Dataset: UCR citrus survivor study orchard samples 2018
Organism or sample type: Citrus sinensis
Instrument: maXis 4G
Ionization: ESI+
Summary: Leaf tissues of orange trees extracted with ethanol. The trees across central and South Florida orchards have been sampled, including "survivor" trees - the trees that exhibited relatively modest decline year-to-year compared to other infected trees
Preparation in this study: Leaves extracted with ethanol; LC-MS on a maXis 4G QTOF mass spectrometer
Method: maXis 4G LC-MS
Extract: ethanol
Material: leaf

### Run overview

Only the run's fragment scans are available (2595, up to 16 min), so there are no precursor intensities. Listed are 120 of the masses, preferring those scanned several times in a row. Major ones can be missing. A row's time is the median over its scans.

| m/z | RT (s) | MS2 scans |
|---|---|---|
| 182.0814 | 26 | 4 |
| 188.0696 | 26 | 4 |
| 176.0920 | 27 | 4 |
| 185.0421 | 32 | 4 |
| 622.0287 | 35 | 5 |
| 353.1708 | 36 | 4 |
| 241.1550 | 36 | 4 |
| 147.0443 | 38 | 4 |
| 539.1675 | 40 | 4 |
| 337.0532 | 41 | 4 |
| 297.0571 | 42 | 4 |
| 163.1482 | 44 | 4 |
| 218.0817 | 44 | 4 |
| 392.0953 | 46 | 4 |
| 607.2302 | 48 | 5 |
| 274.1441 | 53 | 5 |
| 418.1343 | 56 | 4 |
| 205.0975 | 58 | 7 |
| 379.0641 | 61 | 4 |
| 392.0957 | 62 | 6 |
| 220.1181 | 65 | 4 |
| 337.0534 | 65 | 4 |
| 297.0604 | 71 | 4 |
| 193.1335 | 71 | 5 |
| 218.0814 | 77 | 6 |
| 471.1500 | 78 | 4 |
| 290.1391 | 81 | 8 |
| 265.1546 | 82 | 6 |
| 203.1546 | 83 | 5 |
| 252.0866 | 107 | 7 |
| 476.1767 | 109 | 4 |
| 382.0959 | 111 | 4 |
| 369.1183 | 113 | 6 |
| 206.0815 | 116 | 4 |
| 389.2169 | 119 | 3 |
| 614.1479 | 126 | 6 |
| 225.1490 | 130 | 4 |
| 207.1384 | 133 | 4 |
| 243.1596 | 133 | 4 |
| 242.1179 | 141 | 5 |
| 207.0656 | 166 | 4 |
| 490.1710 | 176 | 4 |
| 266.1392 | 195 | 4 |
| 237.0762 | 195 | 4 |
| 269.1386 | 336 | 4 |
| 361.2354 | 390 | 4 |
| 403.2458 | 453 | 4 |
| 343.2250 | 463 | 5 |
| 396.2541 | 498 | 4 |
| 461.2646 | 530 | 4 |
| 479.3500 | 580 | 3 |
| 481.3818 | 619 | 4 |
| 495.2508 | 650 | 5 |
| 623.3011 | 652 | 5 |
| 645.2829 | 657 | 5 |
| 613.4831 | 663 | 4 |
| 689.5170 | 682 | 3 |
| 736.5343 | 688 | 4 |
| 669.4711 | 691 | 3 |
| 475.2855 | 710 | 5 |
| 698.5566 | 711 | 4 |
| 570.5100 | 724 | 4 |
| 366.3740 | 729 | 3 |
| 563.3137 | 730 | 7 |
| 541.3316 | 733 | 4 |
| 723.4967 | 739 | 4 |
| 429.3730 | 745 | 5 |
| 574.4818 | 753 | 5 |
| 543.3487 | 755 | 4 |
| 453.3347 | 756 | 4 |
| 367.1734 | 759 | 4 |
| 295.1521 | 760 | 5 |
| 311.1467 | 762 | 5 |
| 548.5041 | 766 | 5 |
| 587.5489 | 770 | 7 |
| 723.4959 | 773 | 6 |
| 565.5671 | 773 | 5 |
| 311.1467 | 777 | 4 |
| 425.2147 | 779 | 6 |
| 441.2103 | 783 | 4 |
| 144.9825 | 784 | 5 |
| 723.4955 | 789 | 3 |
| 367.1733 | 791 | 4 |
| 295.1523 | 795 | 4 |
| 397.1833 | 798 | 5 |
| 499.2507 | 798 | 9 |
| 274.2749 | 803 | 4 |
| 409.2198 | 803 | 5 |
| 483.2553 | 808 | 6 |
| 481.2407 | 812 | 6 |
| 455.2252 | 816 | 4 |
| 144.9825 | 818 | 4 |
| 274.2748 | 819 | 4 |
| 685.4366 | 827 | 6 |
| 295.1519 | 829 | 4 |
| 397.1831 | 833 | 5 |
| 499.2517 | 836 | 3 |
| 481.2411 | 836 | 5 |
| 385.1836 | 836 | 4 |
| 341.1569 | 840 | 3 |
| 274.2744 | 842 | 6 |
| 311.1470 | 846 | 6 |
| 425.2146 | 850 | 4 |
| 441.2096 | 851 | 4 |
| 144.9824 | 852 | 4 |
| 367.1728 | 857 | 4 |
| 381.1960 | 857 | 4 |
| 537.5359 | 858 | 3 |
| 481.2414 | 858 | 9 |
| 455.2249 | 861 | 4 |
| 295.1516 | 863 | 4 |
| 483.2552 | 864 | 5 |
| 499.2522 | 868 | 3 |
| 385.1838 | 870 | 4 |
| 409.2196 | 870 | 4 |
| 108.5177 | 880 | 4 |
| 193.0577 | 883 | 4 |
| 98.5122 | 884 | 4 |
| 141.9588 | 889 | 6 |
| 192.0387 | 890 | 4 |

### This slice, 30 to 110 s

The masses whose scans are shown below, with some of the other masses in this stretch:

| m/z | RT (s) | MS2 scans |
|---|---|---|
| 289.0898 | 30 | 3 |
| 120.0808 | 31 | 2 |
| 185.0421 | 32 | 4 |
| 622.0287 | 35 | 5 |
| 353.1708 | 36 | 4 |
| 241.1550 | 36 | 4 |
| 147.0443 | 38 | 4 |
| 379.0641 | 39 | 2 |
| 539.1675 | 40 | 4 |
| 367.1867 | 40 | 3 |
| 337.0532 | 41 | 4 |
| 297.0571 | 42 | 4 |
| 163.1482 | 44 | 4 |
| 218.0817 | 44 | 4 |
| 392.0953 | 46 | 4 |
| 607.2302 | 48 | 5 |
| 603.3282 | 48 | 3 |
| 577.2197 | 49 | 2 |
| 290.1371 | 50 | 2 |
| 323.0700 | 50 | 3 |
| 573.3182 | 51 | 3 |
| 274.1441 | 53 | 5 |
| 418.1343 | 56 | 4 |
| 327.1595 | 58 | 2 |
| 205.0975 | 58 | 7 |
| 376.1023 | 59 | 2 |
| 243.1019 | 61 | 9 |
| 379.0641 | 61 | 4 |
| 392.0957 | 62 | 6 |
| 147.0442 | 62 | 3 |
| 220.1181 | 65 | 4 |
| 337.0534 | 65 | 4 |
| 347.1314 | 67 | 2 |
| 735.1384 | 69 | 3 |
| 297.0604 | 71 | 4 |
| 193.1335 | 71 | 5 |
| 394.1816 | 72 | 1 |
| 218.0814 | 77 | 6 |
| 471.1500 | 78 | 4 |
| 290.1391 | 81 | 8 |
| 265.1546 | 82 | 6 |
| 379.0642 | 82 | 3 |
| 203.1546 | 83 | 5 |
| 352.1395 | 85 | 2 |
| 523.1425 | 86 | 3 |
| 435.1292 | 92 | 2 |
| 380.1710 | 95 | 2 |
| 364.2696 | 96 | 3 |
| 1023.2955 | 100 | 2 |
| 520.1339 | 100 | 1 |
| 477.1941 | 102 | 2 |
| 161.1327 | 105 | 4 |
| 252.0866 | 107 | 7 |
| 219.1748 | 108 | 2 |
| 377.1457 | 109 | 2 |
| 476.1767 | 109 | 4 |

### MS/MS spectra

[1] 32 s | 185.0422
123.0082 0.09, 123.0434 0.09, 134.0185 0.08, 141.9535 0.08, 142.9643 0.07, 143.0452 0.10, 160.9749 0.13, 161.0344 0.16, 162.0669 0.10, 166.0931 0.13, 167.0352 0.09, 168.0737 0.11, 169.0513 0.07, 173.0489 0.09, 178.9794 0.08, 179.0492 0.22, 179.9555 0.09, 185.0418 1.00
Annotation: Ion formula C6H10NaO5+; adduct and structure open. This ion alone may not settle the call.

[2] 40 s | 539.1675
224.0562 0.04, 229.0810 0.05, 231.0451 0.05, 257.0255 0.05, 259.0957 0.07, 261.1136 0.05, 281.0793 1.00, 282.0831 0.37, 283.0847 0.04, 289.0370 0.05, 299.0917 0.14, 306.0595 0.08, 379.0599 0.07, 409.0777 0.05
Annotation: Ion formula C30H28NaO8+; adduct and structure open. (p = 0.97).
Peak assignments:
  m/z 299.0917 C17H15O5+
  m/z 281.0793 C15H14NaO4+

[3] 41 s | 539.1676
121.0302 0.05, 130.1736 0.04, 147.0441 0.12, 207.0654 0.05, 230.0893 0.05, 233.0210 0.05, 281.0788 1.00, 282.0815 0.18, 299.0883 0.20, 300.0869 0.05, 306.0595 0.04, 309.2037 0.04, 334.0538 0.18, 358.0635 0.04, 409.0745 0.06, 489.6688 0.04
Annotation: Ion formula C30H28NaO8+; adduct and structure open. (p = 0.98).
Peak assignments:
  m/z 299.0883 C15H16NaO5+
  m/z 281.0788 C15H14NaO4+
  m/z 207.0654 C11H11O4+
  m/z 147.0441 C9H7O2+

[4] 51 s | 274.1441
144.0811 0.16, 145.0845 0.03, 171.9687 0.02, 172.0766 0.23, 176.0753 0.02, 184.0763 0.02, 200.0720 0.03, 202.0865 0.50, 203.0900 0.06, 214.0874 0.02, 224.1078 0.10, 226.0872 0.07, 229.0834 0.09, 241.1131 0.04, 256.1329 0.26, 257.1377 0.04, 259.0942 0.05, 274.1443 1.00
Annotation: Ion C16H20NO3+, likely [M+H]+ of C16H19NO3; structure open. (p = 0.90). Likely class: Quinolines and derivatives.
Peak assignments:
  m/z 274.1443 C16H20NO3+ (precursor)
  m/z 256.1329 C16H18NO2+
  m/z 226.0872 C14H12NO2+
  m/z 224.1078 C15H14NO+
  m/z 214.0874 C13H12NO2+
  m/z 202.0865 C12H12NO2+
  m/z 184.0763 C12H10NO+
  m/z 172.0766 C11H10NO+
  m/z 144.0811 C10H10N+
Ranked candidates:
  COc1c(CC2OC2(C)C)c(=O)n(C)c2ccccc12 as [M+H]+, p=0.14
  Edulinine, COc1c(CC(O)C(C)(C)O)c(=O)n(C)c2ccccc12 as [M+H-H2O]+, p=0.11
  Orijanone, COc1c(CC(=O)C(C)C)c(=O)n(C)c2ccccc12 as [M+H]+, p=0.11
  COc1c2c(nc3c(C)cccc13)OC(C(C)(C)O)C2 as [M+H]+ (in silico), p=0.06
  other, p=0.58

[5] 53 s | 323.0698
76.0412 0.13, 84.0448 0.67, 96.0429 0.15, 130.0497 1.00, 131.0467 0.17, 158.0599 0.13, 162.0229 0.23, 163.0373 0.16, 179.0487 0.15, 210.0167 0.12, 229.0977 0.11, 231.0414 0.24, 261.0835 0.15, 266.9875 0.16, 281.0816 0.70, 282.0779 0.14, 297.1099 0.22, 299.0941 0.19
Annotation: By mass alone: 130.0497 C5H8NO3+, 84.0448 C4H6NO+.

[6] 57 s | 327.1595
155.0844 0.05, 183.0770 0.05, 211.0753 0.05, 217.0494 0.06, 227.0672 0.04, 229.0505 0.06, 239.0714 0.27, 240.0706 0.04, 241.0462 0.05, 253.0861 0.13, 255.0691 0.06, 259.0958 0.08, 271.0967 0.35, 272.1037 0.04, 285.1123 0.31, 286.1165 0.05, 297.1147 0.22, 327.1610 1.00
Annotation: Ion formula C20H23O4+; adduct and structure open. (p = 1.00).
Peak assignments:
  m/z 327.1610 C20H23O4+ (precursor)
  m/z 285.1123 C17H17O4+
  m/z 272.1037 C16H16O4+•
  m/z 271.0967 C16H15O4+
  m/z 259.0958 C15H15O4+
  m/z 253.0861 C16H13O3+
  m/z 239.0714 C15H11O3+
  m/z 229.0505 C13H9O4+
  m/z 217.0494 C12H9O4+
  m/z 211.0753 C14H11O2+

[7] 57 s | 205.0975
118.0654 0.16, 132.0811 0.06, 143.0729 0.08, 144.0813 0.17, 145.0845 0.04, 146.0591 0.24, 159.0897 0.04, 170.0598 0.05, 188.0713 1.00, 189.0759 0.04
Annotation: [M+H]+, C11H12N2O2, NC(Cc1c[nH]c2ccccc12)C(=O)O, Tryptophan [level 2] Alternative with the same formula: O=C(O)CNCc1c[nH]c2ccccc12. Compound class: Indoles and derivatives.
Peak assignments:
  m/z 188.0713 C11H10NO2+
  m/z 170.0598 C11H8NO+
  m/z 144.0813 C10H10N+
  m/z 132.0811 C9H10N+
  m/z 118.0654 C8H8N+

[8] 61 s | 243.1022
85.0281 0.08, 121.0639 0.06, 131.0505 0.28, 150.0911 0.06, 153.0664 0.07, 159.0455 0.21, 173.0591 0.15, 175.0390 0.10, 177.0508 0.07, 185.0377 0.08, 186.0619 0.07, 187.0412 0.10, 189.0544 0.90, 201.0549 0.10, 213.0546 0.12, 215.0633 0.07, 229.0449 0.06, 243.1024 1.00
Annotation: Ion formula C15H15O3+; adduct and structure open. (p = 0.99). Likely class: Coumarins and derivatives.
Peak assignments:
  m/z 243.1024 C15H15O3+ (precursor)
  m/z 213.0546 C13H9O3+
  m/z 201.0549 C12H9O3+
  m/z 189.0544 C11H9O3+
  m/z 175.0390 C10H7O3+
  m/z 173.0591 C11H9O2+
  m/z 85.0281 C4H5O2+

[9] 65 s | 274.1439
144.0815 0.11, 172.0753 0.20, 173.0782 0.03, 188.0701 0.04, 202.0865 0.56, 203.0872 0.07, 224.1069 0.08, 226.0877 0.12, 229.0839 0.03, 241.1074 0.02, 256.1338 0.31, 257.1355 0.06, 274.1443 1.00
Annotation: Ion C16H20NO3+, likely [M+H]+ of C16H19NO3; structure open. (p = 0.92). Likely class: Quinolines and derivatives.
Peak assignments:
  m/z 274.1443 C16H20NO3+ (precursor)
  m/z 256.1338 C16H18NO2+
  m/z 224.1069 C15H14NO+
  m/z 202.0865 C12H12NO2+
  m/z 188.0701 C11H10NO2+
  m/z 172.0753 C11H10NO+
  m/z 144.0815 C10H10N+
Ranked candidates:
  COc1c(CC2OC2(C)C)c(=O)n(C)c2ccccc12 as [M+H]+, p=0.14
  Edulinine, COc1c(CC(O)C(C)(C)O)c(=O)n(C)c2ccccc12 as [M+H-H2O]+, p=0.11
  Orijanone, COc1c(CC(=O)C(C)C)c(=O)n(C)c2ccccc12 as [M+H]+, p=0.11
  COc1c2c(nc3c(C)cccc13)OC(C(C)(C)O)C2 as [M+H]+ (in silico), p=0.06
  other, p=0.58

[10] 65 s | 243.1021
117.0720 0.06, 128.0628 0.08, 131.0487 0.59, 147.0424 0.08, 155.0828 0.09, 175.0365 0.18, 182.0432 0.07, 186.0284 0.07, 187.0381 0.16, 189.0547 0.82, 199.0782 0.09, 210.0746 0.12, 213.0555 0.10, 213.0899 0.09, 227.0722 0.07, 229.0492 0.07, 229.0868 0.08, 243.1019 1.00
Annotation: Ion formula C15H15O3+; adduct and structure open. (p = 1.00). Likely class: Coumarins and derivatives.
Peak assignments:
  m/z 243.1019 C15H15O3+ (precursor)
  m/z 229.0868 C14H13O3+
  m/z 213.0555 C13H9O3+
  m/z 189.0547 C11H9O3+
  m/z 131.0487 C9H7O+

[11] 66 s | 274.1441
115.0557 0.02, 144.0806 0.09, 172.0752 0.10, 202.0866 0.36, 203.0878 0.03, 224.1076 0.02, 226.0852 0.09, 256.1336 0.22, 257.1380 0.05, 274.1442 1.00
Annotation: Ion C16H20NO3+, likely [M+H]+ of C16H19NO3; structure open. (p = 0.93). Likely class: Quinolines and derivatives.
Peak assignments:
  m/z 274.1442 C16H20NO3+ (precursor)
  m/z 256.1336 C16H18NO2+
  m/z 224.1076 C15H14NO+
  m/z 202.0866 C12H12NO2+
  m/z 172.0752 C11H10NO+
  m/z 144.0806 C10H10N+
Ranked candidates:
  COc1c(CC2OC2(C)C)c(=O)n(C)c2ccccc12 as [M+H]+, p=0.14
  Edulinine, COc1c(CC(O)C(C)(C)O)c(=O)n(C)c2ccccc12 as [M+H-H2O]+, p=0.11
  Orijanone, COc1c(CC(=O)C(C)C)c(=O)n(C)c2ccccc12 as [M+H]+, p=0.11
  COc1c2c(nc3c(C)cccc13)OC(C(C)(C)O)C2 as [M+H]+ (in silico), p=0.06
  other, p=0.58

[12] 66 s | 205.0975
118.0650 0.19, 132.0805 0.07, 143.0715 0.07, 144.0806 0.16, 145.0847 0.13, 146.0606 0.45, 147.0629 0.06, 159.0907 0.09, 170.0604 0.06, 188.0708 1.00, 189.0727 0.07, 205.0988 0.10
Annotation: Tryptophan, C11H12N2O2, [M+H]+, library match (level 2). SMILES NC(Cc1c[nH]c2ccccc12)C(=O)O Could also be O=C(O)CNCc1c[nH]c2ccccc12. Compound class: Organoheterocyclic compounds / Indoles and derivatives.
Peak assignments:
  m/z 205.0988 C11H13N2O2+ (precursor)
  m/z 188.0708 C11H10NO2+
  m/z 170.0604 C11H8NO+
  m/z 146.0606 C9H8NO+
  m/z 144.0806 C10H10N+
  m/z 132.0805 C9H10N+
  m/z 118.0650 C8H8N+

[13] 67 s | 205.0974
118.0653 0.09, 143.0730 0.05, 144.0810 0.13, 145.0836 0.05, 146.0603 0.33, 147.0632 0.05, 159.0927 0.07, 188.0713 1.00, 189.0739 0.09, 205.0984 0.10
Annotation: C11H12N2O2, seen as [M+H]+. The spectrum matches Tryptophan, NC(Cc1c[nH]c2ccccc12)C(=O)O (MSI level 2). Ambiguous: O=C(O)CNCc1c[nH]c2ccccc12 fits too. Class: Organoheterocyclic compounds > Indoles and derivatives.
Peak assignments:
  m/z 205.0984 C11H13N2O2+ (precursor)
  m/z 188.0713 C11H10NO2+
  m/z 159.0927 C10H11N2+
  m/z 146.0603 C9H8NO+
  m/z 144.0810 C10H10N+
  m/z 118.0653 C8H8N+

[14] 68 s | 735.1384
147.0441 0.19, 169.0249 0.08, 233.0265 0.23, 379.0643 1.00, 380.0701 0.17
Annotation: Ion formula C30H32NaO20+; adduct and structure open. (p = 0.98).
Peak assignments:
  m/z 379.0643 C15H16NaO10+
  m/z 233.0265 C6H10NaO8+
  m/z 147.0441 C9H7O2+

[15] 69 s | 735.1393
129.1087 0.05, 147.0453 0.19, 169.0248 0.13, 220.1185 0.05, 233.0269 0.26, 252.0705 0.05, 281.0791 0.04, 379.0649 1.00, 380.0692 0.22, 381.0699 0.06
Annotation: Ion formula C30H32NaO20+; adduct and structure open. (p = 0.98).
Peak assignments:
  m/z 379.0649 C15H16NaO10+
  m/z 281.0791 C15H14NaO4+
  m/z 233.0269 C6H10NaO8+

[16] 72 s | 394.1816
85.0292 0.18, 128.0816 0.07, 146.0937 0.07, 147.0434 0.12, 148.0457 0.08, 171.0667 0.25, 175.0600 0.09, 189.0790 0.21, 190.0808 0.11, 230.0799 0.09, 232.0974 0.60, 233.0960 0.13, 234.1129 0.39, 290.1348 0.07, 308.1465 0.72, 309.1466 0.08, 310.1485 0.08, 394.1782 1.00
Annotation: By mass alone: 171.0667 C9H7N4+, 128.0816 C5H10N3O+, 85.0292 C4H5O2+.

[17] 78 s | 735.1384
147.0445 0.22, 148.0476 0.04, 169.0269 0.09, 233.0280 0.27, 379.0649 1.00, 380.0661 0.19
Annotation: Ion formula C30H32NaO20+; adduct and structure open. (p = 0.98).
Peak assignments:
  m/z 379.0649 C15H16NaO10+
  m/z 233.0280 C6H10NaO8+
  m/z 169.0269 C9H6NaO2+
  m/z 147.0445 C9H7O2+

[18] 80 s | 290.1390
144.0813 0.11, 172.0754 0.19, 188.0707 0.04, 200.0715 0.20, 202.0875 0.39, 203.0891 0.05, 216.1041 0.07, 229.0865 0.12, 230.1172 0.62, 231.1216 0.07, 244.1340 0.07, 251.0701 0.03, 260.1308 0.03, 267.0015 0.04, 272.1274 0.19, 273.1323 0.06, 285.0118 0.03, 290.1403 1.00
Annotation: Ion C16H20NO4+, likely [M+H]+ of C16H19NO4; structure open. (p = 0.97). Likely class: Quinolines and derivatives.
Peak assignments:
  m/z 290.1403 C16H20NO4+ (precursor)
  m/z 272.1274 C16H18NO3+
  m/z 244.1340 C15H18NO2+
  m/z 230.1172 C14H16NO2+
  m/z 229.0865 C14H13O3+
  m/z 202.0875 C12H12NO2+
  m/z 200.0715 C12H10NO2+
  m/z 188.0707 C11H10NO2+
  m/z 172.0754 C11H10NO+
  m/z 144.0813 C10H10N+

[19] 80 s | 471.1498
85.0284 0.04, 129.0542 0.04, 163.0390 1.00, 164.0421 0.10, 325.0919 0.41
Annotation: Ion C21H27O12+, likely [M+H]+ of C21H26O12; structure open. (p = 0.97).
Peak assignments:
  m/z 325.0919 C15H17O8+
  m/z 163.0390 C9H7O3+
  m/z 129.0542 C6H9O3+
  m/z 85.0284 C4H5O2+
Ranked candidates for C21H26O12 [M+H]+:
  CC1OC(OCC2OC(Oc3ccc4ccc(=O)oc4c3)C(O)C(O)C2O)C(O)C(O)C1O, p=0.43
  CC1OC(OC2C(Oc3ccc4ccc(=O)oc4c3)OC(CO)C(O)C2O)C(O)C(O)C1O, p=0.06
  other, p=0.51

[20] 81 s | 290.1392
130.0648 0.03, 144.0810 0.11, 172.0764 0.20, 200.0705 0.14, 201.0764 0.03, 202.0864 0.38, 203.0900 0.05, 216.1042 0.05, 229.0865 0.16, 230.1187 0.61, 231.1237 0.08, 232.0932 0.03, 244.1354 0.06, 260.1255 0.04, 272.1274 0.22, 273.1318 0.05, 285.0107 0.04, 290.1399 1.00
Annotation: Ion C16H20NO4+, likely [M+H]+ of C16H19NO4; structure open. (p = 0.97). Likely class: Quinolines and derivatives.
Peak assignments:
  m/z 290.1399 C16H20NO4+ (precursor)
  m/z 272.1274 C16H18NO3+
  m/z 230.1187 C14H16NO2+
  m/z 229.0865 C14H13O3+
  m/z 202.0864 C12H12NO2+
  m/z 200.0705 C12H10NO2+
  m/z 172.0764 C11H10NO+
  m/z 144.0810 C10H10N+
  m/z 130.0648 C9H8N+

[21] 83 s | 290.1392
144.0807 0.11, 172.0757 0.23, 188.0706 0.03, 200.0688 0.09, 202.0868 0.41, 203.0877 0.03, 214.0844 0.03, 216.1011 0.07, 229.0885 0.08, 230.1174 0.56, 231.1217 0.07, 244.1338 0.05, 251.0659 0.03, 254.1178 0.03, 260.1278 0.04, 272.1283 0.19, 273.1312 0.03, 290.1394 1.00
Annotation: Ion C16H20NO4+, likely [M+H]+ of C16H19NO4; structure open. (p = 0.98). Likely class: Quinolines and derivatives.
Peak assignments:
  m/z 290.1394 C16H20NO4+ (precursor)
  m/z 272.1283 C16H18NO3+
  m/z 260.1278 C15H18NO3+
  m/z 254.1178 C16H16NO2+
  m/z 244.1338 C15H18NO2+
  m/z 230.1174 C14H16NO2+
  m/z 202.0868 C12H12NO2+
  m/z 188.0706 C11H10NO2+
  m/z 172.0757 C11H10NO+
  m/z 144.0807 C10H10N+

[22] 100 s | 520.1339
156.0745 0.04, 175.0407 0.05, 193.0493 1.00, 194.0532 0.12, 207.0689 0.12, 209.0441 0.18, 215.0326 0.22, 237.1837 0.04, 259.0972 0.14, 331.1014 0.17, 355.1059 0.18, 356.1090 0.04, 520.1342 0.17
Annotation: Candidate ion formulas, none certain: C24H23N3NaO9+, score 0.08.

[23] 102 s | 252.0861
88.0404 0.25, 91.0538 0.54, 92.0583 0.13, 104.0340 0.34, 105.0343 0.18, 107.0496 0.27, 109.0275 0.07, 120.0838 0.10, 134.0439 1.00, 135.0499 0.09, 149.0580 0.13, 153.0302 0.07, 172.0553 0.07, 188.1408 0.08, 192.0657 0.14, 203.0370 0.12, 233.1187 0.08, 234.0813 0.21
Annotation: Ion C12H14NO5+, likely [M+H]+ of C12H13NO5; structure open. This scan alone may not settle the call. (p = 0.92).
Peak assignments:
  m/z 192.0657 C10H10NO3+
  m/z 107.0496 C7H7O+
  m/z 105.0343 C7H5O+
  m/z 104.0340 C3H6NO3+
  m/z 91.0538 C7H7+
  m/z 88.0404 C3H6NO2+
Ranked candidates for C12H13NO5 [M+H]+:
  n-carboxyacetyl-d-phenylalanine, O=C(O)CC(=O)NC(Cc1ccccc1)C(=O)O, p=0.31
  other, p=0.69

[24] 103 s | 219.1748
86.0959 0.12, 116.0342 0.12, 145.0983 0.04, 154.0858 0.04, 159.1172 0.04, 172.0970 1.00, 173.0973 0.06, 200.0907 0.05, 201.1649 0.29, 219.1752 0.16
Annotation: Neutral losses: H2O to 201.1649.

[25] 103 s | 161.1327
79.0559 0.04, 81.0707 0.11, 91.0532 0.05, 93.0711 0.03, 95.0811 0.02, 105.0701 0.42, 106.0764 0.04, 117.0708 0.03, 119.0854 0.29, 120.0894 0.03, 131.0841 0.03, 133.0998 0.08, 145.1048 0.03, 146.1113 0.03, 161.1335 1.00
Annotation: Ion formula C12H17+; adduct and structure open. This scan alone may not settle the call. (p = 0.97).
Peak assignments:
  m/z 161.1335 C12H17+ (precursor)
  m/z 119.0854 C9H11+
  m/z 117.0708 C9H9+
  m/z 105.0701 C8H9+
  m/z 81.0707 C6H9+

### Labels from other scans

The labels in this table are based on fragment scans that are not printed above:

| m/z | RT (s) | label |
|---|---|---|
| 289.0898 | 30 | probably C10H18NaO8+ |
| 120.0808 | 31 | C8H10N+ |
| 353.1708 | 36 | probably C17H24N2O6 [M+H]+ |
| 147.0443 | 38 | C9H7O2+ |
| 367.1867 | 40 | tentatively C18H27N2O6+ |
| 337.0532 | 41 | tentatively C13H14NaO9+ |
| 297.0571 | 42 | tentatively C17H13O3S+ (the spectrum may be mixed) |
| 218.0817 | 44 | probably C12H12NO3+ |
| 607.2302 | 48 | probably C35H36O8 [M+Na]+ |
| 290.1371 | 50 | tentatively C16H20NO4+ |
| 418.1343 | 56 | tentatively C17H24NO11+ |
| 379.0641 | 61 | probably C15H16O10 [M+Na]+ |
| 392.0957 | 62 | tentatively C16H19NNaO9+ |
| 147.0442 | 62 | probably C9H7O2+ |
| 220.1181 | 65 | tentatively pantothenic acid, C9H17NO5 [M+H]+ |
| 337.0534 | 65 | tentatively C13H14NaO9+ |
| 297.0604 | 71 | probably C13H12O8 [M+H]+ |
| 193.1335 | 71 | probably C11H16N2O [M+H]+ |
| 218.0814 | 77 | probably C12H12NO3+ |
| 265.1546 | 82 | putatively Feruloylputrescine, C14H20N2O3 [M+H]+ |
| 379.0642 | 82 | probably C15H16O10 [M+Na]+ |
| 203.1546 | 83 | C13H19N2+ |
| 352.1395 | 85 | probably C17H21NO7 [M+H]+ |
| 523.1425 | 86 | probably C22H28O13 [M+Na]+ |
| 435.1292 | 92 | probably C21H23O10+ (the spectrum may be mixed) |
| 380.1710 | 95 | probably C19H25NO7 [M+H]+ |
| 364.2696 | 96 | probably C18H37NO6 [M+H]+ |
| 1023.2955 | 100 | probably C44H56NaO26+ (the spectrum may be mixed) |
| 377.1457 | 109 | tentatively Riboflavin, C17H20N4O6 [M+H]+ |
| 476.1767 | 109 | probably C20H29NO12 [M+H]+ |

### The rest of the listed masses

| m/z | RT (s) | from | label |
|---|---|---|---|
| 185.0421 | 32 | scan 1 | probably C6H10NaO5+ |
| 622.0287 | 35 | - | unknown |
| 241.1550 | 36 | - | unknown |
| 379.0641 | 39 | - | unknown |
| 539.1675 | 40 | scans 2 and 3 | C30H28NaO8+ |
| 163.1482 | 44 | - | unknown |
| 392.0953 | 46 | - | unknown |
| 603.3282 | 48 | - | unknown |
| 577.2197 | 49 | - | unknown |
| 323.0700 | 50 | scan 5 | unknown |
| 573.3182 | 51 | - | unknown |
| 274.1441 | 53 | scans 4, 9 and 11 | probably C16H19NO3 [M+H]+ |
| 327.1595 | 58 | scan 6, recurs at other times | C20H23O4+ (perhaps background, or a peak's tail) |
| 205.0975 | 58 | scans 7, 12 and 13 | putatively Tryptophan or an isomer, C11H12N2O2 [M+H]+ |
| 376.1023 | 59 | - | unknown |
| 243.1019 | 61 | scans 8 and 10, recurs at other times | C15H15O3+ (perhaps background, or a peak's tail) |
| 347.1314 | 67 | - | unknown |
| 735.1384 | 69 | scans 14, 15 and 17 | C30H32NaO20+ |
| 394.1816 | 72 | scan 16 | unknown |
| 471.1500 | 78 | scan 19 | probably C21H26O12 [M+H]+ |
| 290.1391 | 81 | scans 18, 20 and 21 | probably C16H19NO4 [M+H]+ |
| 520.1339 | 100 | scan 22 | unknown |
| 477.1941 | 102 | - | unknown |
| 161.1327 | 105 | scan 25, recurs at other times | probably C12H17+ (perhaps background, or a peak's tail) |
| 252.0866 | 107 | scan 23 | probably C12H13NO5 [M+H]+ |
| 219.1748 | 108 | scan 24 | unknown |